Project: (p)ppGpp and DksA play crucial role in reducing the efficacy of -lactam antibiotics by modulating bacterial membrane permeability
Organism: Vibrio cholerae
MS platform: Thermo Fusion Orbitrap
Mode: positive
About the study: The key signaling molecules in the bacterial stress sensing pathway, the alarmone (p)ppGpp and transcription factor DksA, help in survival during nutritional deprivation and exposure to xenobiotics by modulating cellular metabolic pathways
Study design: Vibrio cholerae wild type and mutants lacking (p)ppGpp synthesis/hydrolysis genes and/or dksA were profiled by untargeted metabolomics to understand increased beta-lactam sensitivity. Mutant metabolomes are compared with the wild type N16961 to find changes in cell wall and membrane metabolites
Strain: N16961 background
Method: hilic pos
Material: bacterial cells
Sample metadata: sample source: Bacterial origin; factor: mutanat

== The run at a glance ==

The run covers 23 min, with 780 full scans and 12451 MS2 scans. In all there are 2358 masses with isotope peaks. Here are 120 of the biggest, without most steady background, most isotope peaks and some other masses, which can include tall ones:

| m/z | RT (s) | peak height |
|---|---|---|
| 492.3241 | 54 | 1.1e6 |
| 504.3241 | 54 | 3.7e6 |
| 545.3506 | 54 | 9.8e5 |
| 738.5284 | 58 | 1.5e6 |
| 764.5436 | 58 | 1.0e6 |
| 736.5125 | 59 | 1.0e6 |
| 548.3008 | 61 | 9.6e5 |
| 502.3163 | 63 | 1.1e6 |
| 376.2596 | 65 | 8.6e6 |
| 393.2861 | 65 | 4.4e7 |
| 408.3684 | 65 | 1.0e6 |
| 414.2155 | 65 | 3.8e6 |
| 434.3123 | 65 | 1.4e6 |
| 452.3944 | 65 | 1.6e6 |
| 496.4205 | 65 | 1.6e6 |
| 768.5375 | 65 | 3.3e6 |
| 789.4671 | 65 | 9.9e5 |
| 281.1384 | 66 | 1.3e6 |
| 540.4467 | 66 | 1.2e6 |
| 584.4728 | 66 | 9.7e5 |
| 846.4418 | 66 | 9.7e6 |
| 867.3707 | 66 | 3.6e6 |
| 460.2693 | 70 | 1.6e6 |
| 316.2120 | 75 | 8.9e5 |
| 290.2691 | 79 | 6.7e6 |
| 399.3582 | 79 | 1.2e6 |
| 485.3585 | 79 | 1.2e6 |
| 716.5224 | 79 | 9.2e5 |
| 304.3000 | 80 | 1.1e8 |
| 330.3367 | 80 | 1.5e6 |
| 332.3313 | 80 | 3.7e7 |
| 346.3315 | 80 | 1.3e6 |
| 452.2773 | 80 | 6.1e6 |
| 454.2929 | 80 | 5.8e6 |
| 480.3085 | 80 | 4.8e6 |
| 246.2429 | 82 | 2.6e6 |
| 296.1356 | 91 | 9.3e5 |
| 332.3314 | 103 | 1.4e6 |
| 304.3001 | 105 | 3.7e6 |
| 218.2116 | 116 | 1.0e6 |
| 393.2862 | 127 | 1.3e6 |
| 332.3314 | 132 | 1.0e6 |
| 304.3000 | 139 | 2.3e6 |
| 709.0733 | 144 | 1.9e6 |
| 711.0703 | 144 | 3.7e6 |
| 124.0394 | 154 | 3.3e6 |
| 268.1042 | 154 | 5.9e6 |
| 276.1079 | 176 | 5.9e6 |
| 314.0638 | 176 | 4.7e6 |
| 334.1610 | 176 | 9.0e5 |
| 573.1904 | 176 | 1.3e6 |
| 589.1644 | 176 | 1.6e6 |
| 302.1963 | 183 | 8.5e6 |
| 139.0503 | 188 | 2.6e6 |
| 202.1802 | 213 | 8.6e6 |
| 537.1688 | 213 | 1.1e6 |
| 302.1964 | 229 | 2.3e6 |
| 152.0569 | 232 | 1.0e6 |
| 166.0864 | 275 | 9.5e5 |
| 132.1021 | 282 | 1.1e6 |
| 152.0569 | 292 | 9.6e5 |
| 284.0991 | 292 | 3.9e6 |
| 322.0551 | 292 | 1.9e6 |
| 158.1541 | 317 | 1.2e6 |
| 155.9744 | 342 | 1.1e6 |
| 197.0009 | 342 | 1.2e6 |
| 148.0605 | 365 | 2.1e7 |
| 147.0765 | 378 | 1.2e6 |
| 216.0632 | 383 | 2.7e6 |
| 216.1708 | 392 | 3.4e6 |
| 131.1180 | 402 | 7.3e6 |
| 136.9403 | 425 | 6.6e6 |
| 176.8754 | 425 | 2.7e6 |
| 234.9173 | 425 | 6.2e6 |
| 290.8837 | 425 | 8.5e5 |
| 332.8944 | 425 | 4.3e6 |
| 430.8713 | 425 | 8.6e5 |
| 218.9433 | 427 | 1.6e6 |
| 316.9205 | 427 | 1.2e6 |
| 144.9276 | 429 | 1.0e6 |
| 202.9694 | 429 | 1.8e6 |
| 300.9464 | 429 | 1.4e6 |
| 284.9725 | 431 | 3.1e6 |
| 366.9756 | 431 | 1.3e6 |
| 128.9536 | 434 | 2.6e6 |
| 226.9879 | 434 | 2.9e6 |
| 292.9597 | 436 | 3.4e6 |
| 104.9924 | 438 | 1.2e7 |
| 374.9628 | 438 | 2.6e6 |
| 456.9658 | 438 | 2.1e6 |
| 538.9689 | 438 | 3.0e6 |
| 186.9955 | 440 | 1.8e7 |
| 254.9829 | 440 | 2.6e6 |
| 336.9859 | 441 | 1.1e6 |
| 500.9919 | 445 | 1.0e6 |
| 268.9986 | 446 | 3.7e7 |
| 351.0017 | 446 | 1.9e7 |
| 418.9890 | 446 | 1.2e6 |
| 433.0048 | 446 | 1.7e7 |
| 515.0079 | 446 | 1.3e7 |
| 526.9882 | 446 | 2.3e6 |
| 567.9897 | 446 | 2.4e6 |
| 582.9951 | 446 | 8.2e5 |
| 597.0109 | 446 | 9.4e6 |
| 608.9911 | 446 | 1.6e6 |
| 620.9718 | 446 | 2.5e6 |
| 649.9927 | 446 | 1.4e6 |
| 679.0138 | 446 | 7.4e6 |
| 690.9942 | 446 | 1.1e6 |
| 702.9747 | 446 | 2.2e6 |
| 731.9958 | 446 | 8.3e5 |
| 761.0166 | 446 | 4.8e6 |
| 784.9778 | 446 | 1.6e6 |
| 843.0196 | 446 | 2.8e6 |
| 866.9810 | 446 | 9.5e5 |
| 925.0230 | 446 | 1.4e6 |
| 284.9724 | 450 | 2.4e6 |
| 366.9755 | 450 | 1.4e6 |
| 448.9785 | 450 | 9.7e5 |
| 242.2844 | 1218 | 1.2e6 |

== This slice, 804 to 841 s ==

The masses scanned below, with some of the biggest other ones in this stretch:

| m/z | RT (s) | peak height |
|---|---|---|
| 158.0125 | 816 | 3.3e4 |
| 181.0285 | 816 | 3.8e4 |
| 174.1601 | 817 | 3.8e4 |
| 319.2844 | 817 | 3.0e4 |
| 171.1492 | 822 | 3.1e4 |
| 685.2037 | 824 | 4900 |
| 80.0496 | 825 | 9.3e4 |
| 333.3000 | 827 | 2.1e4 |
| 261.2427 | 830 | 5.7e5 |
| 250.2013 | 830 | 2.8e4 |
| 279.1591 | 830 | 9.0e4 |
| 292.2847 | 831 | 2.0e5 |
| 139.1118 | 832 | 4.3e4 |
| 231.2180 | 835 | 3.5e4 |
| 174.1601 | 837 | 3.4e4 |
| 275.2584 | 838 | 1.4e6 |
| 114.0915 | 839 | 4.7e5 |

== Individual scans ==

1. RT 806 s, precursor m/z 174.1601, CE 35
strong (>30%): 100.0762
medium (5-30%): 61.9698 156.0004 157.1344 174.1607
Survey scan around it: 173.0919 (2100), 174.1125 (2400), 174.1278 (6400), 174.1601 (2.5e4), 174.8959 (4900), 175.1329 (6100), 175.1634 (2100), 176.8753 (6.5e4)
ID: Fragment formulas: 157.1344 C8H17N2O+, 100.0762 C5H10NO+. C8H20N3O+; most likely C8H19N3O as [M+H]+. No structure assigned. Likely class: Carboxylic acids and derivatives.
Structure candidates for C8H19N3O [M+H]+, most likely first:
- N-[3-(3-aminopropylamino)propyl]acetamide, CC(=O)NCCCNCCCN, p=24%
- 5-(3-aminopropylamino)pentanamide, NCCCNCCCCC(N)=O, p=6%
- N-[2-[2-aminoethyl(methyl)amino]ethyl]-N-methylacetamide, CC(=O)N(C)CCN(C)CCN, p=4%
- other, p=66%

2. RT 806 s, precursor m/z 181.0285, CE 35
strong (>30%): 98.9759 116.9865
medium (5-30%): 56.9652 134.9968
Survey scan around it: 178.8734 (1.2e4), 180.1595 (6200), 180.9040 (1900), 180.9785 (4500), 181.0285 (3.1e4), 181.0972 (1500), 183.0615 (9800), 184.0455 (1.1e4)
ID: Likely inorganic or metal-containing ion.

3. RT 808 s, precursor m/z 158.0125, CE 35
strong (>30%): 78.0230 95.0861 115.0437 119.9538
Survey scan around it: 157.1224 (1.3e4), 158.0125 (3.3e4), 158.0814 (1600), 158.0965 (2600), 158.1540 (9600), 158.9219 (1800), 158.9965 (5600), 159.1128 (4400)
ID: Likely inorganic or metal-containing ion. This scan alone may not settle the call.

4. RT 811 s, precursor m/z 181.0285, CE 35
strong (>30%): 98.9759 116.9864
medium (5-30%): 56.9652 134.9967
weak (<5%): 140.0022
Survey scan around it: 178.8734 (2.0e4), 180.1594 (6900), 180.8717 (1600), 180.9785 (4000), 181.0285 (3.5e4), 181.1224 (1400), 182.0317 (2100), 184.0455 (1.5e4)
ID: Likely inorganic or metal-containing ion.

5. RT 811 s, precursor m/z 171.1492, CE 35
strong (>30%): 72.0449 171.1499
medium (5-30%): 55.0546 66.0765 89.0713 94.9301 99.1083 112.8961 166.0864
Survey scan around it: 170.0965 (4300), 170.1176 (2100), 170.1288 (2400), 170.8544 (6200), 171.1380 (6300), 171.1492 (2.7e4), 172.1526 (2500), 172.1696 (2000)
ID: Fragment formulas: 89.0713 C3H9N2O+, 72.0449 C3H6NO+, 55.0546 C4H7+. [M+H]+ of C9H18N2O; best candidate, uncertain: 3-Cyclohexyl-1,1-dimethylurea, CN(C)C(=O)NC1CCCCC1.
Structure candidates for C9H18N2O [M+H]+, most likely first:
- 3-Cyclohexyl-1,1-dimethylurea, CN(C)C(=O)NC1CCCCC1, p=59%
- N,N,4,4,6-pentamethyl-5,6-dihydro-1,3-oxazin-2-amine, CC1CC(C)(C)N=C(N(C)C)O1, p=5%
- other, p=36%

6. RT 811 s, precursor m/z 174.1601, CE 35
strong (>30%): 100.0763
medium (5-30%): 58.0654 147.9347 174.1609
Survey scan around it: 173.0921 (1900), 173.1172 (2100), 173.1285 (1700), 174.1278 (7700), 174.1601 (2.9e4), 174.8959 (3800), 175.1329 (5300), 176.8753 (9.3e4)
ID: Fragment formulas: 100.0763 C5H10NO+, 58.0654 C3H8N+. C8H20N3O+; most likely C8H19N3O as [M+H]+. No structure assigned.
Structure candidates for C8H19N3O [M+H]+, most likely first:
- N-[2-[2-aminoethyl(methyl)amino]ethyl]-N-methylacetamide, CC(=O)N(C)CCN(C)CCN, p=6%
- N-[3-(3-aminopropylamino)propyl]acetamide, CC(=O)NCCCNCCCN, p=5%
- CN(C)CC(=O)NCCCCN (in silico), p=3%
- other, p=86%

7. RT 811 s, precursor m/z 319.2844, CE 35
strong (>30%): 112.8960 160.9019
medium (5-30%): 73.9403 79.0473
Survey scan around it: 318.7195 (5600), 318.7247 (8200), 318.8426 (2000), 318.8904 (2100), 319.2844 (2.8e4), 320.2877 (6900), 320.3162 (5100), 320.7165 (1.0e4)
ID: Tentative composition C18H39O4+. This ion alone may not settle the call. Much of the strong signal is not assigned to this ion.

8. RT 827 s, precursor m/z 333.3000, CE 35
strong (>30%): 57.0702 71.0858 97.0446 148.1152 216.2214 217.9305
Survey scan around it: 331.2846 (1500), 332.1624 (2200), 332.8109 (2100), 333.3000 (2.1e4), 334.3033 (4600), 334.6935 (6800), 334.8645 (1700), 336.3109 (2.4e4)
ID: Peaks explained: 71.0858 C5H11+, 57.0702 C4H9+. Tentative composition C19H41O4+. Much of the strong signal is not assigned to this ion.

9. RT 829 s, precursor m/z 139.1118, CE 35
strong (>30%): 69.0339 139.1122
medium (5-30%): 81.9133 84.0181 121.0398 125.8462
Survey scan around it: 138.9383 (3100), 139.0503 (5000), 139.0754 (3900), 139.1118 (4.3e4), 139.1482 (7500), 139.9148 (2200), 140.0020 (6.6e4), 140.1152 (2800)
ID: Ion formula C9H15O+; adduct and structure open.
Structure candidates for C9H14O [M+H]+, most likely first:
- Isophorone, CC1=CC(=O)CC(C)(C)C1, p=34%
- other, p=66%

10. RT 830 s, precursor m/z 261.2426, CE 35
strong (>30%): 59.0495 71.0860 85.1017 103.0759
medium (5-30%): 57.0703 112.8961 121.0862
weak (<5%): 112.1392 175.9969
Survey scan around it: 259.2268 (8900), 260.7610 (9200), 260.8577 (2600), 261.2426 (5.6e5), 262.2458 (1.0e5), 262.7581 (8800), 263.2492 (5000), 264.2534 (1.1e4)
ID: Fragment formulas: 103.0759 C5H11O2+, 59.0495 C3H7O+. C15H33O3+; most likely C15H32O3 as [M+H]+. No structure assigned.
Structure candidates for C15H32O3 [M+H]+, most likely first:
- 1-[2-(2-methoxyethoxy)ethoxy]decane, CCCCCCCCCCOCCOCCOC, p=45%
- other, p=55%

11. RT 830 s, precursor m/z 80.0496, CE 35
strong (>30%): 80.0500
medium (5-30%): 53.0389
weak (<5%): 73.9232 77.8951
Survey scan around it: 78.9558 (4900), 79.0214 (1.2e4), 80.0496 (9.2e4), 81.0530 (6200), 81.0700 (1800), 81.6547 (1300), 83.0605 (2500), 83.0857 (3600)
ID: Ion formula C5H6N+; adduct and structure open.

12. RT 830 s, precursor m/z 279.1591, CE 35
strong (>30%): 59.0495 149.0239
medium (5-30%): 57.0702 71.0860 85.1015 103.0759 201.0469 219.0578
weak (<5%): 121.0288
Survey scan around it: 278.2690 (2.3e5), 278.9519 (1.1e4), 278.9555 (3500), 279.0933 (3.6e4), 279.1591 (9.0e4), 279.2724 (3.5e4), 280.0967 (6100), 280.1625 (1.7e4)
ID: Assigned product ions: 149.0239 C8H5O3+, 103.0759 C5H11O2+, 59.0495 C3H7O+. C16H23O4+; most likely C16H22O4 as [M+H]+. No structure assigned.

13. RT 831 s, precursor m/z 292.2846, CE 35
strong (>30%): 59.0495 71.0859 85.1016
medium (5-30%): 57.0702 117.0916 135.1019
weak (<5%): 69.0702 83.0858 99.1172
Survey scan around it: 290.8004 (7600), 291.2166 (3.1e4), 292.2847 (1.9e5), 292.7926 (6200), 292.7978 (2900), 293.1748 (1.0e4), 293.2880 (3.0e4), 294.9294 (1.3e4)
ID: Fragment formulas: 85.1016 C6H13+, 71.0859 C5H11+, 59.0495 C3H7O+. C16H38NO3+; most likely C16H34O3 as [M+NH4]+. No structure assigned.

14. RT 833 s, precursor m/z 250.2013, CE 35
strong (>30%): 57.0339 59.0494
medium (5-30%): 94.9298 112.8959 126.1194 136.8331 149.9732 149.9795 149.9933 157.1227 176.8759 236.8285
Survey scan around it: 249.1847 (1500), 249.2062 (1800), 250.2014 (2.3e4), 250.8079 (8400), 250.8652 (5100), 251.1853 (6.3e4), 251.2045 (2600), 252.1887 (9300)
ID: Ion formula C12H28NO4+; adduct and structure open. This ion alone may not settle the call.

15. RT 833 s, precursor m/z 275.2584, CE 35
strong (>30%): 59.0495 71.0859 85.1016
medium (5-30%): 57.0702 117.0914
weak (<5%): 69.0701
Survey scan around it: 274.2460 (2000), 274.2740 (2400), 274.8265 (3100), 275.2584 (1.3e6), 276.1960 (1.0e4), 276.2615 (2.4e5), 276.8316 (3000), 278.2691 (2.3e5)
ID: Assigned product ions: 85.1016 C6H13+, 71.0859 C5H11+, 59.0495 C3H7O+. C16H35O3+; most likely C16H34O3 as [M+H]+. No structure assigned.
Structure candidates for C16H34O3 [M+H]+, most likely first:
- 1-(1-decoxypropan-2-yloxy)propan-2-ol, CCCCCCCCCCOCC(C)OCC(C)O, p=11%
- CC(C)CCCC(C)CCOCC(C)OCC(C)O (in silico), p=8%
- other, p=81%

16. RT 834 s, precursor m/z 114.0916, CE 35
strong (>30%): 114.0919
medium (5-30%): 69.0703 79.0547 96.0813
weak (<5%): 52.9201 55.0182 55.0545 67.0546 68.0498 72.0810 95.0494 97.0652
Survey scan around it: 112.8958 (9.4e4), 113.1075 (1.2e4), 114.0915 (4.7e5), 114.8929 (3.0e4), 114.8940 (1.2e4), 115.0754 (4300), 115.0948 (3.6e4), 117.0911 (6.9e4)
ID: Fragments: 96.0813 C6H10N+, 79.0547 C6H7+, 69.0703 C5H9+, 55.0545 C4H7+. Ion formula C6H12NO+; adduct and structure open.

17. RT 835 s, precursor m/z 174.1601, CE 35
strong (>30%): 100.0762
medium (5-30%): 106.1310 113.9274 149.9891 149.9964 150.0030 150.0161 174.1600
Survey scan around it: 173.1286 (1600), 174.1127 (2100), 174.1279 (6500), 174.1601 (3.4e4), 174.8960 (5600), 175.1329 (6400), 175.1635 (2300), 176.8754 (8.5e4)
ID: C8H20N3O+; most likely C8H19N3O as [M+H]+. No structure assigned. Likely class: Carboxylic acids and derivatives.
Structure candidates for C8H19N3O [M+H]+, most likely first:
- N-[3-(3-aminopropylamino)propyl]acetamide, CC(=O)NCCCNCCCN, p=10%
- other, p=90%

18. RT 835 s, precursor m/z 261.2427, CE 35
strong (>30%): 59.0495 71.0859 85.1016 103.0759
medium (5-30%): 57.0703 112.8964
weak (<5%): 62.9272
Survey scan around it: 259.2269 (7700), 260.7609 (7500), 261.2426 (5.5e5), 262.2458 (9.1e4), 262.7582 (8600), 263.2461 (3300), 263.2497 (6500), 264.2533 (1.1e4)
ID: Peaks explained: 103.0759 C5H11O2+, 59.0495 C3H7O+. C15H33O3+; most likely C15H32O3 as [M+H]+. No structure assigned. Likely class: Organooxygen compounds.
Structure candidates for C15H32O3 [M+H]+, most likely first:
- 1-[2-(2-methoxyethoxy)ethoxy]decane, CCCCCCCCCCOCCOCCOC, p=45%
- other, p=55%

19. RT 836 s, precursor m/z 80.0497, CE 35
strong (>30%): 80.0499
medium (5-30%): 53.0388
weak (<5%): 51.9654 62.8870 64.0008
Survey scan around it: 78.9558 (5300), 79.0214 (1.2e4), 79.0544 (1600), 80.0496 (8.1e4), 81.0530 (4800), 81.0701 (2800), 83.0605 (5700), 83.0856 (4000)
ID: Ion formula C5H6N+; adduct and structure open.

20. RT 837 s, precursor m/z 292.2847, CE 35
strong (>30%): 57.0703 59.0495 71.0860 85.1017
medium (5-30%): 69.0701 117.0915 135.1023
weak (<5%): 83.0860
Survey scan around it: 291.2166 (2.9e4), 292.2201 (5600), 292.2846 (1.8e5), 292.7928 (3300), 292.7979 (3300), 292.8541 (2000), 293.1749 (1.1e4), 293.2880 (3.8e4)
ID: Peaks explained: 85.1017 C6H13+, 71.0860 C5H11+, 59.0495 C3H7O+, 57.0703 C4H9+. C16H38NO3+; most likely C16H34O3 as [M+NH4]+. No structure assigned.

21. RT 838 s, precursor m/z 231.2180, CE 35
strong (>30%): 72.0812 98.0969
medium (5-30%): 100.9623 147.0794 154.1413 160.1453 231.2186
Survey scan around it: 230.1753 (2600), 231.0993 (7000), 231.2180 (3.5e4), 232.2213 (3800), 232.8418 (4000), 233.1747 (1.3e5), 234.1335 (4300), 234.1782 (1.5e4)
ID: Peaks explained: 160.1453 C7H18N3O+, 98.0969 C6H12N+, 72.0812 C4H10N+. C11H27N4O+; most likely C11H26N4O as [M+H]+. No structure assigned.

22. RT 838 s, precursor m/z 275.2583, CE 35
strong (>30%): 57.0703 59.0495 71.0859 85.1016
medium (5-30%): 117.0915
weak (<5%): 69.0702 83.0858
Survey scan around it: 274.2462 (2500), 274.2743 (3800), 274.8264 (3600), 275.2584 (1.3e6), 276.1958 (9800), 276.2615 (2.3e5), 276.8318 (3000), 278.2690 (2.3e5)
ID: Assigned ions: 71.0859 C5H11+, 59.0495 C3H7O+. C16H35O3+; most likely C16H34O3 as [M+H]+. No structure assigned.
Structure candidates for C16H34O3 [M+H]+, most likely first:
- 1-(1-decoxypropan-2-yloxy)propan-2-ol, CCCCCCCCCCOCC(C)OCC(C)O, p=11%
- CC(C)CCCC(C)CCOCC(C)OCC(C)O (in silico), p=8%
- other, p=81%

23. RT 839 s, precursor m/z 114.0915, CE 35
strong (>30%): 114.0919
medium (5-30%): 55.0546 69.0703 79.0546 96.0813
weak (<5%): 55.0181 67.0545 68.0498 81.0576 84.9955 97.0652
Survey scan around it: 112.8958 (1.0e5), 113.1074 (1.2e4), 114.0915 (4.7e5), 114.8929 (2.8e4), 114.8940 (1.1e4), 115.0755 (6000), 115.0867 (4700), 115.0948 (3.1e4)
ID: Peaks explained: 96.0813 C6H10N+, 79.0546 C6H7+, 69.0703 C5H9+. Ion formula C6H12NO+; adduct and structure open.

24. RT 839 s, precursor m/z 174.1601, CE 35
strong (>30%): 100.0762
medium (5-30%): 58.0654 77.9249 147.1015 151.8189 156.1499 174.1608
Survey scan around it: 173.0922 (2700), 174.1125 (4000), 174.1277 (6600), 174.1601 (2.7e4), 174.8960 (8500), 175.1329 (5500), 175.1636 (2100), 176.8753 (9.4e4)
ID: Peaks explained: 156.1499 C8H18N3+, 100.0762 C5H10NO+, 58.0654 C3H8N+. C8H20N3O+; most likely C8H19N3O as [M+H]+. No structure assigned. Likely class: Carboxylic acids and derivatives.
Structure candidates for C8H19N3O [M+H]+, most likely first:
- N-[3-(3-aminopropylamino)propyl]acetamide, CC(=O)NCCCNCCCN, p=62%
- other, p=38%

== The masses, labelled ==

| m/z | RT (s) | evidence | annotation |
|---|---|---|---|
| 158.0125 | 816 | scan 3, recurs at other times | probably an inorganic or metal-containing ion (perhaps background, or a peak's tail) |
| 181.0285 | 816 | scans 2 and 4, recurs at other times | probably an inorganic or metal-containing ion (perhaps background, or a peak's tail) |
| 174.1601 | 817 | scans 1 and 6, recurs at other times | probably C8H19N3O [M+H]+ (perhaps background, or a peak's tail) |
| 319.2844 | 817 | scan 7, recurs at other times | tentatively C18H39O4+ (the spectrum may be mixed) (perhaps background, or a peak's tail) |
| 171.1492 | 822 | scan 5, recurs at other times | tentatively 3-Cyclohexyl-1,1-dimethylurea, C9H18N2O [M+H]+ (perhaps background, or a peak's tail) |
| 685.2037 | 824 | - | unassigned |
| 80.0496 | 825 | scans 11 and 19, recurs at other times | C5H6N+ (perhaps background, or a peak's tail) |
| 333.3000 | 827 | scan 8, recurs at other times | tentatively C19H41O4+ (the spectrum may be mixed) (perhaps background, or a peak's tail) |
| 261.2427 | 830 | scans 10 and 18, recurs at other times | probably C15H32O3 [M+H]+ (perhaps background, or a peak's tail) |
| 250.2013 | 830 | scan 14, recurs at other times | probably C12H28NO4+ (perhaps background, or a peak's tail) |
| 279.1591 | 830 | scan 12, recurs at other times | probably C16H22O4 [M+H]+ (perhaps background, or a peak's tail) |
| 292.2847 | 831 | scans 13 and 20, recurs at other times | probably C16H34O3 [M+NH4]+ (perhaps background, or a peak's tail) |
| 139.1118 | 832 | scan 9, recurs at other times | C9H15O+ (perhaps background, or a peak's tail) |
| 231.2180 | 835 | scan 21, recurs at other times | probably C11H26N4O [M+H]+ (perhaps background, or a peak's tail) |
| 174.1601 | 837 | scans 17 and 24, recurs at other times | probably C8H19N3O [M+H]+ (perhaps background, or a peak's tail) |
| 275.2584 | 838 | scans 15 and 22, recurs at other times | probably C16H34O3 [M+H]+ (perhaps background, or a peak's tail) |
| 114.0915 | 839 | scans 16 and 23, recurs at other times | C6H12NO+ (perhaps background, or a peak's tail) |